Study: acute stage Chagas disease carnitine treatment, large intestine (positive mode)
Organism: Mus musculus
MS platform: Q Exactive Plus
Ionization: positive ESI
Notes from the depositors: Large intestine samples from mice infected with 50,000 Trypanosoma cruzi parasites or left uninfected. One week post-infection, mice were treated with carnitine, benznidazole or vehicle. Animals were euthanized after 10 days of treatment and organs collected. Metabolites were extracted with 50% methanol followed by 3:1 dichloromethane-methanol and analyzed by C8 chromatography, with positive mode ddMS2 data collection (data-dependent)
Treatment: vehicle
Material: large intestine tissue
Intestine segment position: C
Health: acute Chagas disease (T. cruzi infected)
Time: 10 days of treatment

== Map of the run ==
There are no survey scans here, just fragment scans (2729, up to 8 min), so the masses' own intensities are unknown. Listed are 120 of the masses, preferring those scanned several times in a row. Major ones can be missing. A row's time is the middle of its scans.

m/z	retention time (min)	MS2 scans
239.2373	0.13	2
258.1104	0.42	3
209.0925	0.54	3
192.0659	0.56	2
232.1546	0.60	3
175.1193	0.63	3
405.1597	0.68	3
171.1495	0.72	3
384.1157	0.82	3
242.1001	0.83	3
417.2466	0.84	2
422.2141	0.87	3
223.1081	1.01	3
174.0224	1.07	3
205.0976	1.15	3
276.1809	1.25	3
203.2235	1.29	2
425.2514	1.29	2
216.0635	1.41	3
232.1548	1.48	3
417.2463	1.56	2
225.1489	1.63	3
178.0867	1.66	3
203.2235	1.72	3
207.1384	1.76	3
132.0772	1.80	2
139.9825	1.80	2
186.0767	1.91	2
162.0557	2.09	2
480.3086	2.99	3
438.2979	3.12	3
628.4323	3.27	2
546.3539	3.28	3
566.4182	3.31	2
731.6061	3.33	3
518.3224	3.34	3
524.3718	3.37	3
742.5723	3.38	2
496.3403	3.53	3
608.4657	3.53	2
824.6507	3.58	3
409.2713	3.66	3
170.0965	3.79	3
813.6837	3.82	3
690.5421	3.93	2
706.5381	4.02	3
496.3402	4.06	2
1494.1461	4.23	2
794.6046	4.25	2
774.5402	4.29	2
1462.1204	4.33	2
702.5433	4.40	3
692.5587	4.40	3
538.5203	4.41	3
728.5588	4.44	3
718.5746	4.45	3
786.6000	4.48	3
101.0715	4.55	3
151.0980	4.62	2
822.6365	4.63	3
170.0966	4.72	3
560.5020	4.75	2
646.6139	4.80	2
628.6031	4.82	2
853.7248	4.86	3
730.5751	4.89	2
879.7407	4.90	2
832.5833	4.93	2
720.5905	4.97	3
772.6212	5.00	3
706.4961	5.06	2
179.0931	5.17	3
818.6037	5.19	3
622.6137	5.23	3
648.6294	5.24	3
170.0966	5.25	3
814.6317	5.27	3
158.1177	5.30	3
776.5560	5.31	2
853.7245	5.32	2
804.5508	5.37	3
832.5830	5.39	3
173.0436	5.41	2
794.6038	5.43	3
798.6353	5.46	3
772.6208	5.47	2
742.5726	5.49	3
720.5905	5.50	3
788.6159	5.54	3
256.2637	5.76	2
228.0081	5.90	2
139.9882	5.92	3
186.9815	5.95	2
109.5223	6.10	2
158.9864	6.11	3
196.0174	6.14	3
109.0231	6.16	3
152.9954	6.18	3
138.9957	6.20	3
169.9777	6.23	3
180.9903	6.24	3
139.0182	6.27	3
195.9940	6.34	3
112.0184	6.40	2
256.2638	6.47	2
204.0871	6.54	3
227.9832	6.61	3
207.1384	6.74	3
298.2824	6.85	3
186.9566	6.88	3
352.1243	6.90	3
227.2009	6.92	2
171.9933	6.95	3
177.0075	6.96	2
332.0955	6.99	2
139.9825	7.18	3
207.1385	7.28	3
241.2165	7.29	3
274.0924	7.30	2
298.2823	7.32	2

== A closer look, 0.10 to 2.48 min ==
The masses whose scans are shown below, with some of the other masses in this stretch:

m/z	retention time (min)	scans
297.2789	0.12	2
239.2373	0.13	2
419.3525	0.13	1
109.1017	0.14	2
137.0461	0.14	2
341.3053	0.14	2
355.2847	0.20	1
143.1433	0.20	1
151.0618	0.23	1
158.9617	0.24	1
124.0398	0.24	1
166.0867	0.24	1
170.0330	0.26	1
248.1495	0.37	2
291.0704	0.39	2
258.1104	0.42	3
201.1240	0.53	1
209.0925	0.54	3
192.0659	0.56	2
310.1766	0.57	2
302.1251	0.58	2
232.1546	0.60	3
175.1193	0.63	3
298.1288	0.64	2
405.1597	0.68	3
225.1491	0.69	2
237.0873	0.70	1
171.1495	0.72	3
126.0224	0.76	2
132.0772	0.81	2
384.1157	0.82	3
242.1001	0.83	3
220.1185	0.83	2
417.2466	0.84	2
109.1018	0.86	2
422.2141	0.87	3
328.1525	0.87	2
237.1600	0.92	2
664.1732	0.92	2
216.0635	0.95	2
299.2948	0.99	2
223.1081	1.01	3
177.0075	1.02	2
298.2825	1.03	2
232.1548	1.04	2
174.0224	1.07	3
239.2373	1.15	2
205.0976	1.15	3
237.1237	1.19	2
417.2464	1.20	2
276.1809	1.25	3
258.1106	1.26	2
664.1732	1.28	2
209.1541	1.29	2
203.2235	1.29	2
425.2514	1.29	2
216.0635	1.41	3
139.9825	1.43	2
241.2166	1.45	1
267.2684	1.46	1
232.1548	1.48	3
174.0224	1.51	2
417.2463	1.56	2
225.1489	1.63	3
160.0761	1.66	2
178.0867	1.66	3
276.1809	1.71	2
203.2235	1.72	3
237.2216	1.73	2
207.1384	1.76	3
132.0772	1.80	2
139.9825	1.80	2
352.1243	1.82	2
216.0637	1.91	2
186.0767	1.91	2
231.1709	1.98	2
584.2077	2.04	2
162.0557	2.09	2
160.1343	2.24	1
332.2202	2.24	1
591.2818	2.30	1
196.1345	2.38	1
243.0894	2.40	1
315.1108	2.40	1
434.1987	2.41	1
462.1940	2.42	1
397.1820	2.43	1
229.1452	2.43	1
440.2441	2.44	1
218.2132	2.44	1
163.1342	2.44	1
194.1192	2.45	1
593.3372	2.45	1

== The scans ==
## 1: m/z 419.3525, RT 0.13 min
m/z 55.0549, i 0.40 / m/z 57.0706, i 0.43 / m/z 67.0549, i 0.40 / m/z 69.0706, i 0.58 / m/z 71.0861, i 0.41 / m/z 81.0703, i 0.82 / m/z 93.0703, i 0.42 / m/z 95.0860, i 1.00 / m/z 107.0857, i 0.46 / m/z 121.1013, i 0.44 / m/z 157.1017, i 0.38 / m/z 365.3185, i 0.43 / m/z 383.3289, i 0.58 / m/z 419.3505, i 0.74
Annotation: Formula C27H46O3, ion [M+H]+. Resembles cholestan-6-oxo-3,5-diol (LMST01010126) (CC(C)CCCC(C)C1CCC2C3CC(=O)C4(O)CC(O)CCC4(C)C3CCC12C) but not peak for peak; possibly an isomer. Class: Lipids and lipid-like molecules > Steroids and steroid derivatives.
Peak formulas, by exact mass: 419.3505 = precursor; 157.1017 = C12H13+; 121.1013 = C9H13+; 107.0857 = C8H11+; 95.0860 = C7H11+; 93.0703 = C7H9+; 81.0703 = C6H9+; 71.0861 = C5H11+; 69.0706 = C5H9+; 57.0706 = C4H9+; 55.0549 = C4H7+

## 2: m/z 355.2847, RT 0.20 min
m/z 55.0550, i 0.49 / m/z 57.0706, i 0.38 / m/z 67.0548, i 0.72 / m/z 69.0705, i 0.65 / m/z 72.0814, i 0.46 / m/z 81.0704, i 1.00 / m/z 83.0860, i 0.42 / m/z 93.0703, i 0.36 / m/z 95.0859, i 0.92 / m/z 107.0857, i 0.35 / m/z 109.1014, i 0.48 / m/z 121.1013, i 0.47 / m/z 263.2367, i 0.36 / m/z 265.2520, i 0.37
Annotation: Ion C21H39O4+, likely [M+H]+ of C21H38O4; structure open. Confidence 0.94. Likely class: Fatty Acyls.
Peak formulas, by exact mass: 265.2520 = C18H33O+ loss of C3H6O3; 263.2367 = C18H31O+ loss of C3H8O3; 121.1013 = C9H13+; 109.1014 = C8H13+; 107.0857 = C8H11+; 95.0859 = C7H11+; 93.0703 = C7H9+; 83.0860 = C6H11+; 81.0704 = C6H9+; 69.0705 = C5H9+; 67.0548 = C5H7+; 57.0706 = C4H9+; 55.0550 = C4H7+

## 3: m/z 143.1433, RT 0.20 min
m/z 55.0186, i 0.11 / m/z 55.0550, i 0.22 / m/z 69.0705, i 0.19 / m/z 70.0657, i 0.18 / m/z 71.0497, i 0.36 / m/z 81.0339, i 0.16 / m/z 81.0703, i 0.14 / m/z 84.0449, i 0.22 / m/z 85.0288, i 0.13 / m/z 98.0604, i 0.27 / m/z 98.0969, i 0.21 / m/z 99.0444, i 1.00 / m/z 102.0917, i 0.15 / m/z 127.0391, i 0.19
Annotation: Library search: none. No confident formula. Fragments with one fitting formula: 98.0969 C6H12N+, 71.0497 C4H7O+, 70.0657 C4H8N+, 69.0705 C5H9+, 55.0550 C4H7+.

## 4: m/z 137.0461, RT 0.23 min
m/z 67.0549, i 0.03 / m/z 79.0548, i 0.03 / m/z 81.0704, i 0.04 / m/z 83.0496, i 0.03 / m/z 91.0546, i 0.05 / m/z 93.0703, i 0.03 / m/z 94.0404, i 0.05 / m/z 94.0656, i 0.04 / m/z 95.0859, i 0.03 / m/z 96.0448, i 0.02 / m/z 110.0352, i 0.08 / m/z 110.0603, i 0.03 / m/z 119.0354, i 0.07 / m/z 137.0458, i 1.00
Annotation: Composition C5H5N4O+; not identified further.

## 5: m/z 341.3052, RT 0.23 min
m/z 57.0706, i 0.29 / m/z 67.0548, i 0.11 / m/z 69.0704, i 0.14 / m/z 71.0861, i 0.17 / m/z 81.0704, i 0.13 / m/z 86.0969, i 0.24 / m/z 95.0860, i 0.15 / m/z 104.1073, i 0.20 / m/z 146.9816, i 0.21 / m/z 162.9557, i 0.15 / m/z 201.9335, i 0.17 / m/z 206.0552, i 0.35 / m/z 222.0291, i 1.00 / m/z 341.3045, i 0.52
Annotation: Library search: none. No confident formula. Fragments with one fitting formula: 104.1073 C5H14NO+, 95.0860 C7H11+, 86.0969 C5H12N+, 81.0704 C6H9+, 71.0861 C5H11+, 69.0704 C5H9+, 67.0548 C5H7+, 57.0706 C4H9+.

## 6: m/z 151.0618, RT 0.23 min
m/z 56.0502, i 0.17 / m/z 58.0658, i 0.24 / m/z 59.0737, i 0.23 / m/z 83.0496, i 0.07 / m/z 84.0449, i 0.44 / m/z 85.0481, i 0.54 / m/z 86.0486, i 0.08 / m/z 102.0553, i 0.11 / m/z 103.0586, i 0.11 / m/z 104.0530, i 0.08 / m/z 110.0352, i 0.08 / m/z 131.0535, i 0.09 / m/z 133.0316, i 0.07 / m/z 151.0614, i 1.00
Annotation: Tentative composition C6H7N4O+. This scan alone may not settle the call.

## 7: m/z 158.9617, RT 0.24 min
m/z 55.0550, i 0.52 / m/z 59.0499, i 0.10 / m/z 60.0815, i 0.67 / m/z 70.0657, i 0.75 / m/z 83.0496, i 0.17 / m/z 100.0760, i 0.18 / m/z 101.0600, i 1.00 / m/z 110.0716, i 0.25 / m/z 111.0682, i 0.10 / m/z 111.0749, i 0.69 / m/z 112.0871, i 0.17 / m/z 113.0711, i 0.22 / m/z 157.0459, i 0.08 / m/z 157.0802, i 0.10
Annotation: Likely salt cluster ion. This scan alone may not settle the call. Confidence 0.78.

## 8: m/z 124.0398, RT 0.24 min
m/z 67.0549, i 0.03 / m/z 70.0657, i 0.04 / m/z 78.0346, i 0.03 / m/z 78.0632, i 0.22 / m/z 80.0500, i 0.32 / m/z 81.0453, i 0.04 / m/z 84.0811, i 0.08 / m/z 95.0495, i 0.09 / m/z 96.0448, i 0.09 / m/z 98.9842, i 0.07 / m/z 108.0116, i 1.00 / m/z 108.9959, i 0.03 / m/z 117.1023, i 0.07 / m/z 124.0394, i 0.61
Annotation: Composition C6H6NO2+; not identified further. This scan alone may not settle the call.

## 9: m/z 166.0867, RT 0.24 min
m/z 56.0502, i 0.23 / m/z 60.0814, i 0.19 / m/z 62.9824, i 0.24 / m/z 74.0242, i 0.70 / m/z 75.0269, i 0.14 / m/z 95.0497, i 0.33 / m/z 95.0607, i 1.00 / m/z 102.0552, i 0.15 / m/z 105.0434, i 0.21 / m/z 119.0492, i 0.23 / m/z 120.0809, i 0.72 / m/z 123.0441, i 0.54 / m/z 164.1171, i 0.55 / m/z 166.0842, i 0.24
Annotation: Composition C9H12NO2+; not identified further. Confidence 0.90.
Peak formulas, by exact mass: 123.0441 = C7H7O2+ loss of C2H5N; 120.0809 = C8H10N+ loss of CH2O2; 119.0492 = C8H7O+ loss of CH5NO; 102.0552 = C4H8NO2+ loss of C5H4; 95.0497 = C6H7O+ loss of C3H5NO; 74.0242 = C2H4NO2+ loss of C7H8; 56.0502 = C3H6N+

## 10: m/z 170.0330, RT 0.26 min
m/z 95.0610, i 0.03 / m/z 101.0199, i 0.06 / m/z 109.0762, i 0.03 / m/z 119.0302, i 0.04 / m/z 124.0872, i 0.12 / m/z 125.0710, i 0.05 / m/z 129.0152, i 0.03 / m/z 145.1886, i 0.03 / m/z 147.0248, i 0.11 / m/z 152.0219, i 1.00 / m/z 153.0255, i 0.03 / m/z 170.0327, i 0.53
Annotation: [M+K]+ of C4H9N3O2, probably Creatine, CN(CC(=O)O)C(=N)N. Confidence 0.74. Likely class: Carboxylic acids and derivatives. Another ion of the same compound would help confirm this.
Peak formulas, by exact mass: 170.0327 = precursor; 152.0219 = C4H7KN3O+ loss of H2O

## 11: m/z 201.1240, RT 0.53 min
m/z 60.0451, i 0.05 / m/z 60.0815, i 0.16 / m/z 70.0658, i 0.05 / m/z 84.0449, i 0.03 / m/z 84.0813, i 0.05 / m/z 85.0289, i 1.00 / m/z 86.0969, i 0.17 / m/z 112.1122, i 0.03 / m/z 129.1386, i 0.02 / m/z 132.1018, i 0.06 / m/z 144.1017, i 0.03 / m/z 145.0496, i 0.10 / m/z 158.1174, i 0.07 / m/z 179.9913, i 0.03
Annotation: Composition C9H17N2O3+; not identified further. Confidence 0.96.
Peak formulas, by exact mass: 158.1174 = C8H16NO2+ loss of HNCO; 132.1018 = C6H14NO2+ loss of C3H3NO; 86.0969 = C5H12N+; 85.0289 = C4H5O2+; 84.0813 = C5H10N+; 70.0658 = C4H8N+; 60.0815 = C3H10N+; 60.0451 = C2H6NO+

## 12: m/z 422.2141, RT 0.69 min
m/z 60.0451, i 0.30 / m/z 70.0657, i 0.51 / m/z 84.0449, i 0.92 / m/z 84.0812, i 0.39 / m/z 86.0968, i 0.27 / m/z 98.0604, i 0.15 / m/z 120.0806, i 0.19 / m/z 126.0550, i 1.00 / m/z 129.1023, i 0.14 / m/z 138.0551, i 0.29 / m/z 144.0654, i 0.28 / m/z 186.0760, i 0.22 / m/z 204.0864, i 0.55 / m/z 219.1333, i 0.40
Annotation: Ion C17H32N3O9+, likely [M+H]+ of C17H31N3O9; structure open. Confidence 0.99.
Chance of each structure for C17H31N3O9 [M+H]+: CC(=O)NC1C(OCC(N)C(=O)NC(CC(C)C)C(=O)O)OC(CO)C(O)C1O (in silico) 0.07; CCC(C)C(NC(=O)C(N)COC1OC(CO)C(O)C(O)C1NC(C)=O)C(=O)O (in silico) 0.07; not listed 0.86
Peak formulas, by exact mass: 204.0864 = C8H14NO5+; 186.0760 = C8H12NO4+; 144.0654 = C6H10NO3+; 138.0551 = C7H8NO2+; 129.1023 = C6H13N2O+; 126.0550 = C6H8NO2+; 120.0806 = C8H10N+; 98.0604 = C5H8NO+; 86.0968 = C5H12N+; 84.0812 = C5H10N+; 84.0449 = C4H6NO+; 70.0657 = C4H8N+; 60.0451 = C2H6NO+

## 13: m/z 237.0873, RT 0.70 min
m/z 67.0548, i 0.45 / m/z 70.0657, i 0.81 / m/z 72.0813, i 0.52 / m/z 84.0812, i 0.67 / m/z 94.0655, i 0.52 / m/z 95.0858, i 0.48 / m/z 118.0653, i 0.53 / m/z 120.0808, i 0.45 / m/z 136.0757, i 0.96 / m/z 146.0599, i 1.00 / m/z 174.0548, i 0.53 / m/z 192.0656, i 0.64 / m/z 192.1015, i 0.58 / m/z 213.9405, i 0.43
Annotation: Composition C11H13N2O4+; not identified further. Confidence 0.94.
Peak formulas, by exact mass: 192.0656 = C10H10NO3+ loss of CH3NO; 174.0548 = C10H8NO2+ loss of CH5NO2; 146.0599 = C9H8NO+ loss of C2H5NO3; 136.0757 = C8H10NO+; 120.0808 = C8H10N+; 118.0653 = C8H8N+; 95.0858 = C7H11+; 94.0655 = C6H8N+; 84.0812 = C5H10N+; 70.0657 = C4H8N+; 67.0548 = C5H7+

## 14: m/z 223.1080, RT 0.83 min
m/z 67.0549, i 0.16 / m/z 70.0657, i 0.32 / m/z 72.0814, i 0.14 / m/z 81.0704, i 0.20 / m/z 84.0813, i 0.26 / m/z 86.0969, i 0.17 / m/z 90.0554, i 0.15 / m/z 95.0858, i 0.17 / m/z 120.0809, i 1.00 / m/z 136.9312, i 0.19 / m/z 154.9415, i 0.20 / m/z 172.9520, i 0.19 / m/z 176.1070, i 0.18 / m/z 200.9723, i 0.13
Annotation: Ion C11H15N2O3+, likely [M+H]+ of C11H14N2O3; structure open. Confidence 0.94.
Peak formulas, by exact mass: 120.0809 = C8H10N+; 95.0858 = C7H11+; 90.0554 = C3H8NO2+; 86.0969 = C5H12N+; 84.0813 = C5H10N+; 81.0704 = C6H9+; 72.0814 = C4H10N+; 70.0657 = C4H8N+; 67.0549 = C5H7+

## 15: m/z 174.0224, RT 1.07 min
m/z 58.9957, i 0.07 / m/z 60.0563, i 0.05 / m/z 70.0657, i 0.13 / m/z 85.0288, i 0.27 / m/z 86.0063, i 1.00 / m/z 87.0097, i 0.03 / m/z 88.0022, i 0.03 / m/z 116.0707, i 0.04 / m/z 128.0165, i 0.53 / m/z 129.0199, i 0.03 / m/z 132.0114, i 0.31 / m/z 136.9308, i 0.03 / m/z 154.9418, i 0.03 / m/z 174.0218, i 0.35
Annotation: Tentative composition C6H8NO3S+. Another ion of the same compound would help confirm this. Confidence 0.65.
Peak formulas, by exact mass: 174.0218 = precursor; 132.0114 = C4H6NO2S+ loss of C2H2O; 128.0165 = C5H6NOS+ loss of CH2O2; 86.0063 = C3H4NS+ loss of C3H4O3; 85.0288 = C4H5O2+ loss of C2H3NOS; 70.0657 = C4H8N+; 58.9957 = C2H3S+

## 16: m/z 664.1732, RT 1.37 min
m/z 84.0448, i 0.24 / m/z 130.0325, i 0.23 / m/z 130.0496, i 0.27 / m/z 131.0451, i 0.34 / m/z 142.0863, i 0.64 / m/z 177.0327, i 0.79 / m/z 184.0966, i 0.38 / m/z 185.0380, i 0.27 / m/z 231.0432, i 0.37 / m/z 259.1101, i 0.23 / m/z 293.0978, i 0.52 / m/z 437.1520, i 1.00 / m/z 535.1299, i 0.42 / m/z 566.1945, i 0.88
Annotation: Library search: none. No confident formula. Precursor loses C5H7NO3 to 535.1299. Fragments with one fitting formula: 130.0496 C5H8NO3+, 84.0448 C4H6NO+.

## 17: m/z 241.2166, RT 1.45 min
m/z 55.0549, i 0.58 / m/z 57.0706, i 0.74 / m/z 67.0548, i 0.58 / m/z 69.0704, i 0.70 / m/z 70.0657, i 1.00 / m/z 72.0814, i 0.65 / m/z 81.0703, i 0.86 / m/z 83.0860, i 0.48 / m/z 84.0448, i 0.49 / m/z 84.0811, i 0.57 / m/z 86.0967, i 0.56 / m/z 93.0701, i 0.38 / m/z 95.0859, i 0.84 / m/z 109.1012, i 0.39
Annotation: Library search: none. No confident formula. Fragments with one fitting formula: 109.1012 C8H13+, 95.0859 C7H11+, 83.0860 C6H11+, 81.0703 C6H9+, 69.0704 C5H9+, 67.0548 C5H7+, 57.0706 C4H9+, 55.0549 C4H7+.

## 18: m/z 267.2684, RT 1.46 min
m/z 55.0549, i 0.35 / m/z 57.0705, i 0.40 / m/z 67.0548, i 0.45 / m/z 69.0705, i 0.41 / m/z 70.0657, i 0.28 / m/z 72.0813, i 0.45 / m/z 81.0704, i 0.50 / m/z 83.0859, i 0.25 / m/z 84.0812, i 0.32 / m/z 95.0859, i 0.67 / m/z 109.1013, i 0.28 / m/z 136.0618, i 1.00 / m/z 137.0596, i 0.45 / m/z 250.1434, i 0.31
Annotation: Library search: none. No confident formula. Fragments with one fitting formula: 109.1013 C8H13+, 95.0859 C7H11+, 83.0859 C6H11+, 81.0704 C6H9+, 69.0705 C5H9+, 67.0548 C5H7+, 57.0705 C4H9+, 55.0549 C4H7+.

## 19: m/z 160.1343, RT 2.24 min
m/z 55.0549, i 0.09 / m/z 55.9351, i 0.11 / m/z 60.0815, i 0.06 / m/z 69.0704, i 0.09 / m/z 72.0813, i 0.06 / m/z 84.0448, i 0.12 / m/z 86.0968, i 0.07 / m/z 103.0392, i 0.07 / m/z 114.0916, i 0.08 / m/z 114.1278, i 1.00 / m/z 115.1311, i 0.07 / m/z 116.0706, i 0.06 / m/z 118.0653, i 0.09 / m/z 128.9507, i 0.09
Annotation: Composition C8H18NO2+; not identified further. Confidence 0.92. Likely class: Carboxylic acids and derivatives.
Peak formulas, by exact mass: 116.0706 = C5H10NO2+ loss of C3H8; 114.1278 = C7H16N+ loss of CH2O2; 114.0916 = C6H12NO+ loss of C2H6O; 86.0968 = C5H12N+ loss of C3H6O2; 84.0448 = C4H6NO+; 72.0813 = C4H10N+ loss of C4H8O2; 69.0704 = C5H9+ loss of C3H9NO2; 60.0815 = C3H10N+; 55.0549 = C4H7+

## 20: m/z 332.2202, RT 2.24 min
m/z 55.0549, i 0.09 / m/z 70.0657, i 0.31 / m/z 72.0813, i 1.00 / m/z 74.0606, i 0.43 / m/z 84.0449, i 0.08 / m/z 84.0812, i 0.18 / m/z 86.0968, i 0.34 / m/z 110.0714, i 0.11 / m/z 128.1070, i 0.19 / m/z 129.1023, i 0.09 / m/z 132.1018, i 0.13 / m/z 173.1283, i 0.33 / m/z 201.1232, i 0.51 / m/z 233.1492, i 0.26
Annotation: Ion C15H30N3O5+, likely [M+H]+ of C15H29N3O5; structure open. Confidence 0.99. Likely class: Polypeptides.
Chance of each structure for C15H29N3O5 [M+H]+: Val-Thr-Leu, CC(C)CC(NC(=O)C(NC(=O)C(N)C(C)C)C(C)O)C(=O)O 0.13; Val-Thr-Ile, CCC(C)C(NC(=O)C(NC(=O)C(N)C(C)C)C(C)O)C(=O)O 0.05; not listed 0.82
Peak formulas, by exact mass: 233.1492 = C10H21N2O4+ loss of C5H9NO; 201.1232 = C9H17N2O3+; 173.1283 = C8H17N2O2+; 132.1018 = C6H14NO2+; 129.1023 = C6H13N2O+; 128.1070 = C7H14NO+; 110.0714 = C5H8N3+; 86.0968 = C5H12N+; 84.0812 = C5H10N+; 84.0449 = C4H6NO+; 74.0606 = C3H8NO+; 72.0813 = C4H10N+; 70.0657 = C4H8N+; 55.0549 = C4H7+

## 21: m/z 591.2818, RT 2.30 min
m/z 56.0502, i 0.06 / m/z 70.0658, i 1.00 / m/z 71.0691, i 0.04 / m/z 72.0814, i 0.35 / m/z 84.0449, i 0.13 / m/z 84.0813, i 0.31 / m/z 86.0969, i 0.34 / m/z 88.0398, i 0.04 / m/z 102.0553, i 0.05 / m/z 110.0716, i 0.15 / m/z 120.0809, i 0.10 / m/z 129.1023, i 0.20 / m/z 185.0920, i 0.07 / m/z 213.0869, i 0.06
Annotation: Composition C27H39N6O9+; not identified further. Confidence 0.95.
Peak formulas, by exact mass: 213.0869 = C9H13N2O4+; 185.0920 = C8H13N2O3+; 129.1023 = C6H13N2O+; 120.0809 = C8H10N+; 110.0716 = C5H8N3+; 102.0553 = C4H8NO2+; 88.0398 = C3H6NO2+; 86.0969 = C5H12N+; 84.0813 = C5H10N+; 84.0449 = C4H6NO+; 72.0814 = C4H10N+; 70.0658 = C4H8N+; 56.0502 = C3H6N+

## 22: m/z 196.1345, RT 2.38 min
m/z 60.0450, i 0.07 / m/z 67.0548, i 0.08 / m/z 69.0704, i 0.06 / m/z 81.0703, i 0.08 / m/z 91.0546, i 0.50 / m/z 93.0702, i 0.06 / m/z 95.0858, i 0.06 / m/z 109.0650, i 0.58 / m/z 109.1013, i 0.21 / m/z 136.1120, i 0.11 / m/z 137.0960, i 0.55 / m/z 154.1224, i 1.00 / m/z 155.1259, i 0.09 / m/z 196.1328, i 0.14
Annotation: Composition C11H18NO2+; not identified further. Confidence 1.00.
Peak formulas, by exact mass: 196.1328 = precursor; 154.1224 = C9H16NO+ loss of C2H2O; 137.0960 = C9H13O+ loss of C2H5NO; 136.1120 = C9H14N+ loss of C2H4O2; 109.1013 = C8H13+ loss of C3H5NO2; 109.0650 = C7H9O+ loss of C4H9NO; 95.0858 = C7H11+; 93.0702 = C7H9+; 91.0546 = C7H7+; 81.0703 = C6H9+; 69.0704 = C5H9+; 67.0548 = C5H7+; 60.0450 = C2H6NO+

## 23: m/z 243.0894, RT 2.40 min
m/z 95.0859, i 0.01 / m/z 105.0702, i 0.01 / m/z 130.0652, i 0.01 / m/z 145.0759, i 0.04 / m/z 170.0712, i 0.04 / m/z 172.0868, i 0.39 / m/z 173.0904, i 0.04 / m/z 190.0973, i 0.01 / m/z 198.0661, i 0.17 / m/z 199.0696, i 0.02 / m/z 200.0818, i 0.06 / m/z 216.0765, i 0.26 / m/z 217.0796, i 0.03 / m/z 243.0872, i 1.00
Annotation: [M+H]+ of C12H10N4O2, probably lumichrome, Cc1cc2nc3[nH]c(=O)[nH]c(=O)c3nc2cc1C. Confidence 0.87. Likely class: Pteridines and derivatives.
Chance of each structure for C12H10N4O2 [M+H]+: lumichrome, Cc1cc2nc3[nH]c(=O)[nH]c(=O)c3nc2cc1C 0.87; not listed 0.13
Peak formulas, by exact mass: 243.0872 = precursor; 216.0765 = C11H10N3O2+ loss of HCN; 200.0818 = C11H10N3O+ loss of HNCO; 198.0661 = C11H8N3O+ loss of CH3NO; 172.0868 = C10H10N3+ loss of C2HNO2; 170.0712 = C10H8N3+ loss of C2H3NO2; 145.0759 = C9H9N2+ loss of C3H2N2O2

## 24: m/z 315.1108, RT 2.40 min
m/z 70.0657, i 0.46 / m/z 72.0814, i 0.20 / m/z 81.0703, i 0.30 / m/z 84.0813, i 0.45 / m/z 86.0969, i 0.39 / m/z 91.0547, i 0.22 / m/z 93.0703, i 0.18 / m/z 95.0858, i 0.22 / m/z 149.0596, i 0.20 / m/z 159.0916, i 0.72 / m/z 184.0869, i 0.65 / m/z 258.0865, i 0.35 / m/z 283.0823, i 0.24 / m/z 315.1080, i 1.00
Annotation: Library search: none. Formula candidates: C18H16N2NaO2+, score 0.08. Fragments with one fitting formula: 159.0916 C10H11N2+, 95.0858 C7H11+, 93.0703 C7H9+, 91.0547 C7H7+, 86.0969 C5H12N+, 84.0813 C5H10N+, 81.0703 C6H9+, 72.0814 C4H10N+, 70.0657 C4H8N+.

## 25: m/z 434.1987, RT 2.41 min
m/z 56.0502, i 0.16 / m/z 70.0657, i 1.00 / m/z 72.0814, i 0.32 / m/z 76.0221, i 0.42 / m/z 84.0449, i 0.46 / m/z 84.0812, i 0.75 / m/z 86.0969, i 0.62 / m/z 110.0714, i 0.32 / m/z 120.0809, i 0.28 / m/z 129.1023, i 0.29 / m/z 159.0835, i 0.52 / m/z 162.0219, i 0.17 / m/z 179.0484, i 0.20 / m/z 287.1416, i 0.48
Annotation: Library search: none. No confident formula. Fragments with one fitting formula: 120.0809 C8H10N+, 110.0714 C5H8N3+, 86.0969 C5H12N+, 84.0812 C5H10N+, 84.0449 C4H6NO+, 72.0814 C4H10N+, 70.0657 C4H8N+, 56.0502 C3H6N+.

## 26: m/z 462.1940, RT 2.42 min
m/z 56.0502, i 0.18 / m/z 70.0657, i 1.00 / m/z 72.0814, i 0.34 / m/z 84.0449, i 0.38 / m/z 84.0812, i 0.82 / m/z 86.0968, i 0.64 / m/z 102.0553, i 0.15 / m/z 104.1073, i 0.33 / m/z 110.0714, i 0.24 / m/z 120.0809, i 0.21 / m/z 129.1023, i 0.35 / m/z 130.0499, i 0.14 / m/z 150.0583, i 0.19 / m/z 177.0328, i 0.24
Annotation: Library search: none. No confident formula. Fragments with one fitting formula: 130.0499 C5H8NO3+, 120.0809 C8H10N+, 110.0714 C5H8N3+, 104.1073 C5H14NO+, 102.0553 C4H8NO2+, 86.0968 C5H12N+, 84.0812 C5H10N+, 84.0449 C4H6NO+, 72.0814 C4H10N+, 70.0657 C4H8N+, 56.0502 C3H6N+.

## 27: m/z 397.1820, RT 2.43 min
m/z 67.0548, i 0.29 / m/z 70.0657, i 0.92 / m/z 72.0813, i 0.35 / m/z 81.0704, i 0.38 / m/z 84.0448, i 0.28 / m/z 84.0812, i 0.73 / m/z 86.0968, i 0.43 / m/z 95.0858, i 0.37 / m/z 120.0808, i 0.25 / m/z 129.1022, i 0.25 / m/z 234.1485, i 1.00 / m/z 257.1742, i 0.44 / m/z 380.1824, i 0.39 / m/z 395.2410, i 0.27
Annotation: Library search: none. Formula candidates: C15H29N2O10+, score 0.43. Fragments with one fitting formula: 120.0808 C8H10N+, 95.0858 C7H11+, 86.0968 C5H12N+, 84.0812 C5H10N+, 84.0448 C4H6NO+, 81.0704 C6H9+, 72.0813 C4H10N+, 70.0657 C4H8N+, 67.0548 C5H7+.

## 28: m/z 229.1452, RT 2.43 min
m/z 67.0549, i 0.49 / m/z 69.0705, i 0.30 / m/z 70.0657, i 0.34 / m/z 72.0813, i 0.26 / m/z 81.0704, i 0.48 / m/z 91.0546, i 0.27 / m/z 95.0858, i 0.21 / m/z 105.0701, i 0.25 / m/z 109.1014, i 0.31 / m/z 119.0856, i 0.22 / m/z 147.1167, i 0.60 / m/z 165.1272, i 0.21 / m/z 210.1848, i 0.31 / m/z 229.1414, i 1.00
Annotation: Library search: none. Formula candidates: C13H17N4+, score 0.60. The first would be C13H16N4 as [M+H]+. Assuming C13H17N4+: peaks explained: 147.1167 C11H15+, 119.0856 C9H11+, 109.1014 C8H13+, 105.0701 C8H9+, 95.0858 C7H11+, 91.0546 C7H7+, 81.0704 C6H9+, 72.0813 C4H10N+, 70.0657 C4H8N+, 69.0705 C5H9+, 67.0549 C5H7+.

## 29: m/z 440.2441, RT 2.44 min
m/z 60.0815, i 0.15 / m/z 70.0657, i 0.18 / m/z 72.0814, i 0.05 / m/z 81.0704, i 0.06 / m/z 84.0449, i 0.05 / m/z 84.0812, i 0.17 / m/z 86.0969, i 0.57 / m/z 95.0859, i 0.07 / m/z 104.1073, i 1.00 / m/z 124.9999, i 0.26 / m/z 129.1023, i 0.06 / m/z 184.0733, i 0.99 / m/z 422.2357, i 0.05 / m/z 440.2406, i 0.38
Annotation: A weak lead: PC 11:0, C19H38NO8P, [M+H]+. Confidence 0.93.
Peak formulas, by exact mass: 440.2406 = precursor; 184.0733 = C5H15NO4P+; 124.9999 = C2H6O4P+; 104.1073 = C5H14NO+; 95.0859 = C7H11+; 86.0969 = C5H12N+; 84.0812 = C5H10N+; 84.0449 = C4H6NO+; 81.0704 = C6H9+; 72.0814 = C4H10N+; 70.0657 = C4H8N+; 60.0815 = C3H10N+

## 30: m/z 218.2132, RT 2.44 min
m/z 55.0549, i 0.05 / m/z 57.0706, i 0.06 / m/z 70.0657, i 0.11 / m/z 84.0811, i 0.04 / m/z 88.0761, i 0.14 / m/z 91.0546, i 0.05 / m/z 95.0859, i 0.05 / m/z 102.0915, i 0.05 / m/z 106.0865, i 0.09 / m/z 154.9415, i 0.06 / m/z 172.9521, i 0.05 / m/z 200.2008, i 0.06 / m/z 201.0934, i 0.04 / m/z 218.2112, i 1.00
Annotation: Tentative composition C12H28NO2+. Confidence 0.75.
Peak formulas, by exact mass: 218.2112 = precursor; 200.2008 = C12H26NO+ loss of H2O; 106.0865 = C4H12NO2+; 102.0915 = C5H12NO+; 95.0859 = C7H11+; 88.0761 = C4H10NO+; 84.0811 = C5H10N+; 70.0657 = C4H8N+; 57.0706 = C4H9+; 55.0549 = C4H7+

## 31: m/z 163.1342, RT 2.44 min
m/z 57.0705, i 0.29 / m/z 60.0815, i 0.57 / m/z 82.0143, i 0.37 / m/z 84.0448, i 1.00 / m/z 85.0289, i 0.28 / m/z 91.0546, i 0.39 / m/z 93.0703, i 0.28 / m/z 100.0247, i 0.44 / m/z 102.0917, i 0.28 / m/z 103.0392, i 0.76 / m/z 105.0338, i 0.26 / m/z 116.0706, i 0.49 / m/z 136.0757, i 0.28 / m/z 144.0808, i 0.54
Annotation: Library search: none. No confident formula. Fragments with one fitting formula: 93.0703 C7H9+, 91.0546 C7H7+, 57.0705 C4H9+.

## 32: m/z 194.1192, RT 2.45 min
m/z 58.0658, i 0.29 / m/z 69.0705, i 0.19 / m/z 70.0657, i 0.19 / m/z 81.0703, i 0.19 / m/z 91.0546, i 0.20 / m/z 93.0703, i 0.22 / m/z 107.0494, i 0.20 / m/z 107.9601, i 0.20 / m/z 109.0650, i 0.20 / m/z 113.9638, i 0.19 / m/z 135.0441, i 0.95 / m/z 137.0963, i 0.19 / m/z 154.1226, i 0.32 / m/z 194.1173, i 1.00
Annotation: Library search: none. No confident formula. Fragments with one fitting formula: 109.0650 C7H9O+, 107.0494 C7H7O+, 93.0703 C7H9+, 91.0546 C7H7+, 81.0703 C6H9+, 70.0657 C4H8N+, 69.0705 C5H9+, 58.0658 C3H8N+.

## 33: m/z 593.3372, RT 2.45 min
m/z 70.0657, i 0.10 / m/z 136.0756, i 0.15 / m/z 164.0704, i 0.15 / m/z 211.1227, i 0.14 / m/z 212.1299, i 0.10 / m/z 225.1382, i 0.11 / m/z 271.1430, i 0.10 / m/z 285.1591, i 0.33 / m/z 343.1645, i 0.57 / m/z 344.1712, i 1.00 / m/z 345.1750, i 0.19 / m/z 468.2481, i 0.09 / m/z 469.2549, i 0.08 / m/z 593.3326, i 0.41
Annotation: Ion C33H45N4O6+, likely [M+H]+ of C33H44N4O6; structure open. Confidence 0.71. Likely class: Tetrapyrroles and derivatives.
Chance of each structure for C33H44N4O6 [M+H]+: CCC1=C(C)C(Cc2[nH]c(C=C3N=C(CC4NC(=O)C(C)C4CC)C(C)=C3CCC(=O)O)c(CCC(=O)O)c2C)NC1=O (in silico) 0.16; not listed 0.84
Peak formulas, by exact mass: 593.3326 = precursor; 344.1712 = C14H24N4O6+•; 343.1645 = C19H23N2O4+; 285.1591 = C17H21N2O2+; 225.1382 = C15H17N2+; 211.1227 = C14H15N2+; 164.0704 = C9H10NO2+; 136.0756 = C8H10NO+; 70.0657 = C4H8N+

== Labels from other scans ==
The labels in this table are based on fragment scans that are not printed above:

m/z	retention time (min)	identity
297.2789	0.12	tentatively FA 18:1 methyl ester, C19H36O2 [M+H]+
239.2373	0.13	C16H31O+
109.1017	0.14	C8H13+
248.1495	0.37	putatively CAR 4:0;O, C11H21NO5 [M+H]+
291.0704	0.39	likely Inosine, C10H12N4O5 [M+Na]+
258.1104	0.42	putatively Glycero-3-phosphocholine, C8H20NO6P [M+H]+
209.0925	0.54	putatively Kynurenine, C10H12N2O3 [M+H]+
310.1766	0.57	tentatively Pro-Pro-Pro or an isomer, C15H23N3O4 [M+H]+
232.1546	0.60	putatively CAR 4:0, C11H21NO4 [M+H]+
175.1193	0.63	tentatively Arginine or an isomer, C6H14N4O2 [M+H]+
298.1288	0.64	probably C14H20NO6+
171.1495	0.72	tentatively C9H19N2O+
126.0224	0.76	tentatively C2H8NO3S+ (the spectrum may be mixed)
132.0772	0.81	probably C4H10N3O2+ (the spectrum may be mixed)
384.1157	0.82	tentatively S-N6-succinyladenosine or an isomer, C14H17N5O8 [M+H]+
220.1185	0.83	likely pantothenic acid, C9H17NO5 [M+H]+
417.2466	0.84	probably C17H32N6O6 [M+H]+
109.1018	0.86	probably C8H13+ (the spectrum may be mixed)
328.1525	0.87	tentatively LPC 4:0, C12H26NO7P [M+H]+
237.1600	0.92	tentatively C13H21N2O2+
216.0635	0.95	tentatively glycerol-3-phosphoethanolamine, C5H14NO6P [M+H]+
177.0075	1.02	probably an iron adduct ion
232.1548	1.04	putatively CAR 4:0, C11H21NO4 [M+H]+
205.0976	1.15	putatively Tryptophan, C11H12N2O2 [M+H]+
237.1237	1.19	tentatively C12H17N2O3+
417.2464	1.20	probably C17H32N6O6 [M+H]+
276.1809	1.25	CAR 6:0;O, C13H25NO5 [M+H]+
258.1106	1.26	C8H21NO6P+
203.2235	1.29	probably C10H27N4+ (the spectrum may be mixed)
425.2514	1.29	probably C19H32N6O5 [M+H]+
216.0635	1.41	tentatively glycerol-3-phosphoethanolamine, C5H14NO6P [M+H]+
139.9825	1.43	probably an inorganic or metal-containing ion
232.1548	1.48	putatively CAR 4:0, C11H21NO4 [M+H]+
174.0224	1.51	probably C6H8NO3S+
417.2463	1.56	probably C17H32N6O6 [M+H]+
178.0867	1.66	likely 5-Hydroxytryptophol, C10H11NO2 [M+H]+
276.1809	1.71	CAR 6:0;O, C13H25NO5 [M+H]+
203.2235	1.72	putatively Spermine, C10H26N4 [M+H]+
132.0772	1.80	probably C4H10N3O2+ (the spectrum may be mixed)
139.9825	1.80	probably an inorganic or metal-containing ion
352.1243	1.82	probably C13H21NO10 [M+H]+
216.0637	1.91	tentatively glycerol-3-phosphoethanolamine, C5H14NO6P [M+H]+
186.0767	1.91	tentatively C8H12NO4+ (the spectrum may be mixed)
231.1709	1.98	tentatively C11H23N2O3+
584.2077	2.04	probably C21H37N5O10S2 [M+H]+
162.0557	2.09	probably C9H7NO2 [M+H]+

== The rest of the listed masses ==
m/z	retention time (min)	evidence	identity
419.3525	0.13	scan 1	tentatively cholestan-6-oxo-3,5-diol (LMST01010126) or an isomer, C27H46O3 [M+H]+
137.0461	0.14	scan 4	probably C5H5N4O+
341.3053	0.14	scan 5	unassigned
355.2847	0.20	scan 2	probably C21H38O4 [M+H]+
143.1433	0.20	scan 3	unassigned
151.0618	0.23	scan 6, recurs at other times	tentatively C6H7N4O+ (perhaps background, or a peak's tail)
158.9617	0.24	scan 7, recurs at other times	probably a salt cluster ion (perhaps background, or a peak's tail)
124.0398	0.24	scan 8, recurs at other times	probably C6H6NO2+ (perhaps background, or a peak's tail)
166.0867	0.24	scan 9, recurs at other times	C9H12NO2+ (perhaps background, or a peak's tail)
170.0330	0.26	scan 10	likely Creatine, C4H9N3O2 [M+K]+
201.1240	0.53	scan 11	C9H17N2O3+
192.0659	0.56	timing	probably [M+H-NH3]+ of the molecule that gives 209.0925 (putatively Kynurenine)
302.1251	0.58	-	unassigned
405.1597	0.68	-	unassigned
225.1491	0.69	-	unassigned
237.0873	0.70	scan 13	C11H13N2O4+
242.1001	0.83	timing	probably [M+Na]+ of the molecule that gives 220.1185 (likely pantothenic acid)
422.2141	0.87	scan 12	probably C17H31N3O9 [M+H]+
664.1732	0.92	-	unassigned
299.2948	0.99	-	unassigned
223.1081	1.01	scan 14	probably C11H14N2O3 [M+H]+
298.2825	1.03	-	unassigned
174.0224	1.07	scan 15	tentatively C6H8NO3S+
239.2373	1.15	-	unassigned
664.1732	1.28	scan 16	unassigned
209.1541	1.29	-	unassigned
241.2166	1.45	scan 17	unassigned
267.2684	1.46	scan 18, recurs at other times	unassigned (perhaps background, or a peak's tail)
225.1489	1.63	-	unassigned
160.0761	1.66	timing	probably [M+H-H2O]+ of the molecule that gives 178.0867 (likely 5-Hydroxytryptophol)
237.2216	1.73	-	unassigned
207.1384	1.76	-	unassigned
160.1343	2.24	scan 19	C8H18NO2+
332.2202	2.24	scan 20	probably C15H29N3O5 [M+H]+
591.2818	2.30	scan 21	C27H39N6O9+
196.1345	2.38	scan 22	C11H18NO2+
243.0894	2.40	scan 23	likely lumichrome, C12H10N4O2 [M+H]+
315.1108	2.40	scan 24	unassigned
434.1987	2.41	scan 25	unassigned
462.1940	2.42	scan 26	unassigned
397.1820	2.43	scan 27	unassigned
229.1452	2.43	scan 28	unassigned
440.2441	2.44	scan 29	tentatively PC 11:0, C19H38NO8P [M+H]+
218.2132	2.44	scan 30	tentatively C12H28NO2+
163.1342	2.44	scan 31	unassigned
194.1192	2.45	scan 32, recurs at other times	unassigned (perhaps background, or a peak's tail)
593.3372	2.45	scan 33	probably C33H44N4O6 [M+H]+

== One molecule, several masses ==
- At 0.54 min, 2 masses probably come from one molecule, putatively Kynurenine (C10H12N2O3): 209.0925 [M+H]+ and 192.0659 [M+H-NH3]+.
- At 0.83 min, 2 masses probably come from one molecule, likely pantothenic acid (C9H17NO5): 220.1185 [M+H]+ and 242.1001 [M+Na]+.
- At 1.66 min, 2 masses probably come from one molecule, likely 5-Hydroxytryptophol (C10H11NO2): 178.0867 [M+H]+ and 160.0761 [M+H-H2O]+.